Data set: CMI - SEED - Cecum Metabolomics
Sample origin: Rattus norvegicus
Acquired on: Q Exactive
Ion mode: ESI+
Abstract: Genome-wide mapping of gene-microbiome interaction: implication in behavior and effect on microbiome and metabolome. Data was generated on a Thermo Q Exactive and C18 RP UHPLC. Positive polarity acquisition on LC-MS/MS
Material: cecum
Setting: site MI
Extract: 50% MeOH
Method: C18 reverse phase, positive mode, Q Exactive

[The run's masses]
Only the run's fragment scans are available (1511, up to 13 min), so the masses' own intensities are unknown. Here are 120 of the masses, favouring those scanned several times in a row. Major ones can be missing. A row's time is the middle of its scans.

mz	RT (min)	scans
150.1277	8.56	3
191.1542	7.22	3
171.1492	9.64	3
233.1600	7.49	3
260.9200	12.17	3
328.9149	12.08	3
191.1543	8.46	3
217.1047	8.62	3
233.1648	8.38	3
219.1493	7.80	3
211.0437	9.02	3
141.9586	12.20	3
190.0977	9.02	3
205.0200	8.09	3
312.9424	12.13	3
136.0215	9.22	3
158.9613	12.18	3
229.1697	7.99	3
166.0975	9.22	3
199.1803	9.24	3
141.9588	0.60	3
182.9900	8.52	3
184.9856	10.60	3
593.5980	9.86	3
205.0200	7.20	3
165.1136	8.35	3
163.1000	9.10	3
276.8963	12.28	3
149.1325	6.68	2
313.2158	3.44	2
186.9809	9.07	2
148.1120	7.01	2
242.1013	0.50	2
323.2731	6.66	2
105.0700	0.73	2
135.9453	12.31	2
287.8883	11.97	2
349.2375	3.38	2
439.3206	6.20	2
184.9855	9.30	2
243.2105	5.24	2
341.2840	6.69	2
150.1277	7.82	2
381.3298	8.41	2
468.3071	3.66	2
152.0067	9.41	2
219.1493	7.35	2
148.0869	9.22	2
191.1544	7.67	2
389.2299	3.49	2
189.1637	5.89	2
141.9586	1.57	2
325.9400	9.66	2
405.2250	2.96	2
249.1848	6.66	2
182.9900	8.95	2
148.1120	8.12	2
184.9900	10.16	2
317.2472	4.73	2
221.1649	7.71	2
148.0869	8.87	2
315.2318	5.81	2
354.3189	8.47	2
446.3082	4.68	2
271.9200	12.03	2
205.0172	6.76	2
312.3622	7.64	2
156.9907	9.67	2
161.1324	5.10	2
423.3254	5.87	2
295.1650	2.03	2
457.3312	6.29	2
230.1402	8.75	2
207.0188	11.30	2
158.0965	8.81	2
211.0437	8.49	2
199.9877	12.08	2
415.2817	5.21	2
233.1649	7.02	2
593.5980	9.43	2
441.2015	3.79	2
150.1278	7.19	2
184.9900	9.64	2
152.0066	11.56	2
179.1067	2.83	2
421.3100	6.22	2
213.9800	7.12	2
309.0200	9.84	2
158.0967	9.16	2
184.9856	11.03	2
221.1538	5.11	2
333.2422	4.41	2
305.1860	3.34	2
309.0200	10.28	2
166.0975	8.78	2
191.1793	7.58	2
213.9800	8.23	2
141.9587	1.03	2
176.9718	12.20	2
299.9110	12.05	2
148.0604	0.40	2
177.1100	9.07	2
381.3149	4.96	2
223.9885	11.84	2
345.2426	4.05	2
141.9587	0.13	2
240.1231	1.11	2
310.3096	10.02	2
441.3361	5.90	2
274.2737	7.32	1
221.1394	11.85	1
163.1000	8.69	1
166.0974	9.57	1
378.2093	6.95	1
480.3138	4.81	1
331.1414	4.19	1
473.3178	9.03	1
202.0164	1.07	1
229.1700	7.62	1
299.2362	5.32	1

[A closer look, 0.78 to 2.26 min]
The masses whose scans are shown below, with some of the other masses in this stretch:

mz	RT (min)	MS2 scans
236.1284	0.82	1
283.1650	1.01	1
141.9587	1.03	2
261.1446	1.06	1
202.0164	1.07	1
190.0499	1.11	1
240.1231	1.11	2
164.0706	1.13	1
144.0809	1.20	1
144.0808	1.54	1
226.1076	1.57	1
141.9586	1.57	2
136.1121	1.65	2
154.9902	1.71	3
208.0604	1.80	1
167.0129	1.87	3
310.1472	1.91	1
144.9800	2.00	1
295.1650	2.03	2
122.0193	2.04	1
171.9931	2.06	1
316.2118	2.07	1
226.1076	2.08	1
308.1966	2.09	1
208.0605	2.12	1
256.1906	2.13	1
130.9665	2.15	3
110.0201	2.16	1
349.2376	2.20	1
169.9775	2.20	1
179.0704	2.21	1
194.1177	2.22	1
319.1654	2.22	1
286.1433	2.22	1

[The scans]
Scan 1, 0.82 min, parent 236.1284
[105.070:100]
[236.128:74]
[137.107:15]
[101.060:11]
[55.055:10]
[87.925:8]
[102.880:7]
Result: Ion formula C13H18NO3+; adduct and structure open. Confidence 0.99.
Peak formulas, by exact mass: 236.128 C13H18NO3+ precursor; 105.070 C8H9+ (C5H9NO3 lost); 101.060 C5H9O2+ (C8H9NO lost); 55.055 C4H7+ (C9H11NO3 lost)

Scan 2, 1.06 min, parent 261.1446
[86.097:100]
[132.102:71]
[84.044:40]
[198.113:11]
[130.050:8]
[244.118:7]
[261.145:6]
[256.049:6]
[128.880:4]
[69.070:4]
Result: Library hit: gamma-Glutamylleucine; C11H20N2O5; [M+H]+; CC(C)CC(N=C(O)CCC(N)C(=O)O)C(=O)O. Regioisomers cannot be ruled out by MS2.
Peak formulas, by exact mass: 261.145 C11H21N2O5+ precursor; 244.118 C11H18NO5+ (NH3 lost); 198.113 C10H16NO3+ (CH5NO2 lost); 132.102 C6H14NO2+ (C5H7NO3 lost); 130.050 C5H8NO3+ (C6H13NO2 lost); 86.097 C5H12N+ (C6H9NO5 lost); 84.044 C4H6NO+ (C7H15NO4 lost)

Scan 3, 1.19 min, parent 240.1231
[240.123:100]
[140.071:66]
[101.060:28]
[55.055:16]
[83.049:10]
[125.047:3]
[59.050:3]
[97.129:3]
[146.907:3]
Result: Ion formula C12H18NO4+; adduct and structure open. Confidence 0.99.
Peak formulas, by exact mass: 240.123 C12H18NO4+ precursor; 140.071 C7H10NO2+ (C5H8O2 lost); 101.060 C5H9O2+ (C7H9NO2 lost); 83.049 C5H7O+ (C7H11NO3 lost); 59.050 C3H7O+ (C9H11NO3 lost); 55.055 C4H7+ (C8H11NO4 lost)

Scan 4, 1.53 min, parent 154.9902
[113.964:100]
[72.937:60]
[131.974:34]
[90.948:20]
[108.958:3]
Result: Reads as inorganic or metal-containing ion. Confidence 0.80.

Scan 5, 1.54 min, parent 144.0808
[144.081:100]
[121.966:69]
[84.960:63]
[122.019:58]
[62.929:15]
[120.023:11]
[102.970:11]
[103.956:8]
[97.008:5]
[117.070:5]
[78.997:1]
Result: Tentative composition C10H10N+. This spectrum alone may not be enough to confirm it. Some main peaks are unassigned, so the spectrum may be mixed.

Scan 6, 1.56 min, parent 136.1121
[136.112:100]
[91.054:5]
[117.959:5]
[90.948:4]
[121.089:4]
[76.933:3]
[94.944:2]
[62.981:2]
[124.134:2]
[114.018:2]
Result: Ion formula C9H14N+; adduct and structure open.

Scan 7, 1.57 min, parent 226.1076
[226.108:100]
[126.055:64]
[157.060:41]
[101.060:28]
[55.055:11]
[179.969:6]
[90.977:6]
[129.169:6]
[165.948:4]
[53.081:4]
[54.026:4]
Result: Tentative composition C11H16NO4+. This scan alone may not settle the call. Confidence 0.86.
Ranked candidates for C11H15NO4 [M+H]+: Cc1c(O)c(=O)ccn1C1CCC(CO)O1: 0.20; none of these: 0.80
Peak formulas, by exact mass: 226.108 C11H16NO4+ precursor; 126.055 C6H8NO2+ (C5H8O2 lost); 101.060 C5H9O2+ (C6H7NO2 lost); 55.055 C4H7+ (C7H9NO4 lost)

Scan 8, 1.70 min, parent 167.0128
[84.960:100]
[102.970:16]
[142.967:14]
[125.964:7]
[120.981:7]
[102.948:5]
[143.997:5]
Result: Reads as inorganic or metal-containing ion. Confidence 0.80.

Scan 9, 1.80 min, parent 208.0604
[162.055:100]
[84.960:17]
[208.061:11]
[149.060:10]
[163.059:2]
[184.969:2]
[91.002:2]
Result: Ion C10H10NO4+, likely [M+H]+ of C10H9NO4; structure open. Confidence 0.91.
Peak formulas, by exact mass: 208.061 C10H10NO4+ precursor; 162.055 C9H8NO2+ (CH2O2 lost); 149.060 C9H9O2+ (CHNO2 lost)

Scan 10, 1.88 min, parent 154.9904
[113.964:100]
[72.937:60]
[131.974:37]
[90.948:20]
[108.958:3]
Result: Reads as inorganic or metal-containing ion. Confidence 0.80.

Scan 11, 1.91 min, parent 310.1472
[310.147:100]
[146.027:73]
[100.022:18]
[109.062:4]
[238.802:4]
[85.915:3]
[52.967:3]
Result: Tentative composition C16H24NO3S+. This scan alone may not settle the call. Confidence 0.73.
Peak formulas, by exact mass: 310.147 C16H24NO3S+ precursor; 146.027 C5H8NO2S+ (C11H16O lost); 100.022 C4H6NS+

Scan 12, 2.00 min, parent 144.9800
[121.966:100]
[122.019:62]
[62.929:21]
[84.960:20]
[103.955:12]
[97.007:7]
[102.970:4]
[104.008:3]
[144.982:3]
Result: Reads as inorganic or metal-containing ion. Confidence 0.80.

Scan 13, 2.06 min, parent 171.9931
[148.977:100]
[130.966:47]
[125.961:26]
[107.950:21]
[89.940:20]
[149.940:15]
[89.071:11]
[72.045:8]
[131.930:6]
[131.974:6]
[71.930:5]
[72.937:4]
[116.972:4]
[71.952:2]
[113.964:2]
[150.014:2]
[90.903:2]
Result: Reads as inorganic or metal-containing ion. Confidence 0.80.

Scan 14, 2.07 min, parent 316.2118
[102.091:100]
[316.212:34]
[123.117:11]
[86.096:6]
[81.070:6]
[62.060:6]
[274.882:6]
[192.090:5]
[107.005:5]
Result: Ion C16H30NO5+, likely [M+H]+ of C16H29NO5; structure open. Confidence 0.95.
Ranked candidates for C16H29NO5 [M+H]+: COC(=O)CCC(=O)OCCN1C(C)(C)CC(O)CC1(C)C: 0.10; CC1(C)CC(OC(=O)CCCC(=O)O)CC(C)(C)N1CCO (in silico): 0.04; COC(=O)CCC(=O)OC1CC(C)(C)N(CCO)C(C)(C)C1 (in silico): 0.04; none of these: 0.82
Peak formulas, by exact mass: 316.212 C16H30NO5+ precursor; 123.117 C9H15+ (C7H15NO5 lost); 102.091 C5H12NO+; 86.096 C5H12N+; 81.070 C6H9+; 62.060 C2H8NO+

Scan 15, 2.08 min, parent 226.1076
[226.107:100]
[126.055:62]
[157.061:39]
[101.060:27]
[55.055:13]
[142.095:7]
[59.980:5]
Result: Tentative composition C11H16NO4+. Confidence 0.63.
Ranked candidates for C11H15NO4 [M+H]+: 5-(3-hydroxy-2-methyl-4-oxo-1-pyridinyl)pentanoic acid, Cc1c(O)c(=O)ccn1CCCCC(=O)O: 0.35; none of these: 0.65
Peak formulas, by exact mass: 226.107 C11H16NO4+ precursor; 126.055 C6H8NO2+ (C5H8O2 lost); 101.060 C5H9O2+ (C6H7NO2 lost); 55.055 C4H7+ (C7H9NO4 lost)

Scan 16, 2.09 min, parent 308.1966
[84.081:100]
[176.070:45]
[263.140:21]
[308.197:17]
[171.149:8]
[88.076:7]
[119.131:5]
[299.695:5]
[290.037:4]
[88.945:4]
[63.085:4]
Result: Ion formula C16H26N3O3+; adduct and structure open. Confidence 0.98.
Peak formulas, by exact mass: 308.197 C16H26N3O3+ precursor; 263.140 C14H19N2O3+ (C2H7N lost); 176.070 C10H10NO2+ (C6H16N2O lost); 171.149 C9H19N2O+ (C7H7NO2 lost); 88.076 C4H10NO+; 84.081 C5H10N+

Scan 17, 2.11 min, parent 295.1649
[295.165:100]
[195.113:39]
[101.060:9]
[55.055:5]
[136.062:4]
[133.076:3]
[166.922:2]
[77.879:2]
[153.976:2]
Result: Ion formula C15H23N2O4+; adduct and structure open. Confidence 1.00.
Peak formulas, by exact mass: 295.165 C15H23N2O4+ precursor; 195.113 C10H15N2O2+ (C5H8O2 lost); 133.076 C8H9N2+ (C7H14O4 lost); 101.060 C5H9O2+ (C10H14N2O2 lost); 55.055 C4H7+

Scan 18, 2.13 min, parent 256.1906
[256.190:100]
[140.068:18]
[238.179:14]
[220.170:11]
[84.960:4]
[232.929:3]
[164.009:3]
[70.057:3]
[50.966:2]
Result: Tentative composition C14H26NO3+. This scan alone may not settle the call.

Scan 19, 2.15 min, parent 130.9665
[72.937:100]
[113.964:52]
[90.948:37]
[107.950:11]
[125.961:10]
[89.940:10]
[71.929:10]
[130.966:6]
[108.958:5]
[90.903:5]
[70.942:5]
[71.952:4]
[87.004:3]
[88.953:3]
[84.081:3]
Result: Reads as inorganic or metal-containing ion. Confidence 0.80.

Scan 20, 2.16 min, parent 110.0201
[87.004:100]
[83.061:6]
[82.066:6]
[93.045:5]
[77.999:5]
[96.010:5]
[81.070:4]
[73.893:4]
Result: Reads as inorganic or metal-containing ion. This scan alone may not settle the call. Confidence 0.90.

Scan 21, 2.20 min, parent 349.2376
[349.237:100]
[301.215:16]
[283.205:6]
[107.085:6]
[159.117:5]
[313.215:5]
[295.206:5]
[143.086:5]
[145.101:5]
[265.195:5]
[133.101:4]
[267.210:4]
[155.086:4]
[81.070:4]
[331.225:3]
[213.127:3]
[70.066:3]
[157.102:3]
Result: Formula only (level 4): C21H32O4, [M+H]+.
Peak formulas, by exact mass: 349.237 C21H33O4+ precursor; 331.225 C21H31O3+ (H2O lost); 301.215 C20H29O2+ (CH4O2 lost); 295.206 C21H27O+ (3 H2O lost); 283.205 C20H27O+; 267.210 C20H27+; 265.195 C20H25+; 159.117 C12H15+ (C9H18O4 lost); 157.102 C12H13+ (C9H20O4 lost); 155.086 C12H11+; 145.101 C11H13+; 143.086 C11H11+; 133.101 C10H13+; 107.085 C8H11+; 81.070 C6H9+

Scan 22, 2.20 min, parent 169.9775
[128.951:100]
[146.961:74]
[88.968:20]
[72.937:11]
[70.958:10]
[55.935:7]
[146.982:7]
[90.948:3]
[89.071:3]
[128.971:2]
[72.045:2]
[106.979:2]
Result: Reads as inorganic or metal-containing ion. Confidence 0.80.

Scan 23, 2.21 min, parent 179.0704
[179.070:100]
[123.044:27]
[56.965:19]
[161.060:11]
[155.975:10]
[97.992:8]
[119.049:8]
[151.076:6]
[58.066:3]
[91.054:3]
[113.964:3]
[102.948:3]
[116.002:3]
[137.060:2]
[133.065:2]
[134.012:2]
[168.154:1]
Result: Ion C10H11O3+, likely [M+H]+ of C10H10O3; structure open. Confidence 0.76.
Ranked candidates for C10H10O3 [M+H]+: 5,6-dihydroxy-2-methyl-2,3-dihydroinden-1-one, CC1Cc2cc(O)c(O)cc2C1=O: 0.09; Coniferyl aldehyde, COc1cc(C=CC=O)ccc1O: 0.05; none of these: 0.86
Peak formulas, by exact mass: 179.070 C10H11O3+ precursor; 161.060 C10H9O2+ (H2O lost); 151.076 C9H11O2+ (CO lost); 137.060 C8H9O2+ (C2H2O lost); 133.065 C9H9O+ (CH2O2 lost); 123.044 C7H7O2+ (C3H4O lost); 119.049 C8H7O+ (C2H4O2 lost); 91.054 C7H7+ (C3H4O3 lost)

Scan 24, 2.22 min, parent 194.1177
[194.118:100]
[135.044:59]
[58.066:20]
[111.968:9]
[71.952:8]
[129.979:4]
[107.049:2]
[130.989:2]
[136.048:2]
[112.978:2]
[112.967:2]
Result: Ion C11H16NO2+, likely [M]+ of C11H16NO2; structure open. Confidence 0.81.
Ranked candidates for C11H16NO2 [M]+: (4-carboxyphenyl)methyl-trimethylazanium, C[N+](C)(C)Cc1ccc(C(=O)O)cc1: 0.48; (3-carboxyphenyl)methyl-trimethylazanium, C[N+](C)(C)Cc1cccc(C(=O)O)c1: 0.03; none of these: 0.49
Peak formulas, by exact mass: 194.118 C11H16NO2+ precursor; 135.044 C8H7O2+ (C3H9N lost); 58.066 C3H8N+ (C8H8O2 lost)

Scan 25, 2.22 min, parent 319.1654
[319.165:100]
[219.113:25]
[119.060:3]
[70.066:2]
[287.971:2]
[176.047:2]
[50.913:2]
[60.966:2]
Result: Tentative composition C17H23N2O4+. This scan alone may not settle the call. Confidence 0.70.
Peak formulas, by exact mass: 319.165 C17H23N2O4+ precursor; 219.113 C12H15N2O2+ (C5H8O2 lost); 119.060 C7H7N2+; 70.066 C4H8N+

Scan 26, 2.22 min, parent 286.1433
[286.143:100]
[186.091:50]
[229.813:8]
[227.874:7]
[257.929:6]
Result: Ion C17H20NO3+, likely [M+H]+ of C17H19NO3; structure open. Confidence 0.85.
Peak formulas, by exact mass: 286.143 C17H20NO3+ precursor; 186.091 C12H12NO+ (C5H8O2 lost)

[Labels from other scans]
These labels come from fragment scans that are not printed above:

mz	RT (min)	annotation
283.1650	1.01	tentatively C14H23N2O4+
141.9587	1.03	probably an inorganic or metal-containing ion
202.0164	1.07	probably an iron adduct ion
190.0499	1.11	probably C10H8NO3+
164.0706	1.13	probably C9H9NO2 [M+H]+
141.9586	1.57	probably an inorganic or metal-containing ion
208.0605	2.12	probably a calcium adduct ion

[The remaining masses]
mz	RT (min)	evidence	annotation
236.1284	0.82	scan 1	C13H18NO3+
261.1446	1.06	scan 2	putatively gamma-Glutamylleucine or an isomer, C11H20N2O5 [M+H]+
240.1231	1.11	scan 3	C12H18NO4+
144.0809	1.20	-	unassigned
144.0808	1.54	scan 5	tentatively C10H10N+ (the spectrum may be mixed)
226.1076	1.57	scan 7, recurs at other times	tentatively C11H16NO4+ (perhaps background, or a peak's tail)
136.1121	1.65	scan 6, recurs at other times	probably C9H14N+ (perhaps background, or a peak's tail)
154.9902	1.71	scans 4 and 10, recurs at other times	probably an inorganic or metal-containing ion (perhaps background, or a peak's tail)
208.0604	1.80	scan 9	probably C10H9NO4 [M+H]+
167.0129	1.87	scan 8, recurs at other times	probably an inorganic or metal-containing ion (perhaps background, or a peak's tail)
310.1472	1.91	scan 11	tentatively C16H24NO3S+
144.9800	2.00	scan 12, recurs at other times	probably an inorganic or metal-containing ion (perhaps background, or a peak's tail)
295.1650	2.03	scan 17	C15H23N2O4+
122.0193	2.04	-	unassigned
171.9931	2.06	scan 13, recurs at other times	probably an inorganic or metal-containing ion (perhaps background, or a peak's tail)
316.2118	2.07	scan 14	probably C16H29NO5 [M+H]+
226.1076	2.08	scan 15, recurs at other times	tentatively C11H16NO4+ (perhaps background, or a peak's tail)
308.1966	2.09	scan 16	C16H26N3O3+
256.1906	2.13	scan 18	tentatively C14H26NO3+
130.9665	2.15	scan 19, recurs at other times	probably an inorganic or metal-containing ion (perhaps background, or a peak's tail)
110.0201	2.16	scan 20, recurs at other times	probably an inorganic or metal-containing ion (perhaps background, or a peak's tail)
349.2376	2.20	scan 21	probably C21H32O4 [M+H]+
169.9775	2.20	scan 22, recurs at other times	probably an inorganic or metal-containing ion (perhaps background, or a peak's tail)
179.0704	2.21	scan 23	probably C10H10O3 [M+H]+
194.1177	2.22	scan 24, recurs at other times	probably C11H16NO2 [M]+ (perhaps background, or a peak's tail)
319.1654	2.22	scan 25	tentatively C17H23N2O4+
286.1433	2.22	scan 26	probably C17H19NO3 [M+H]+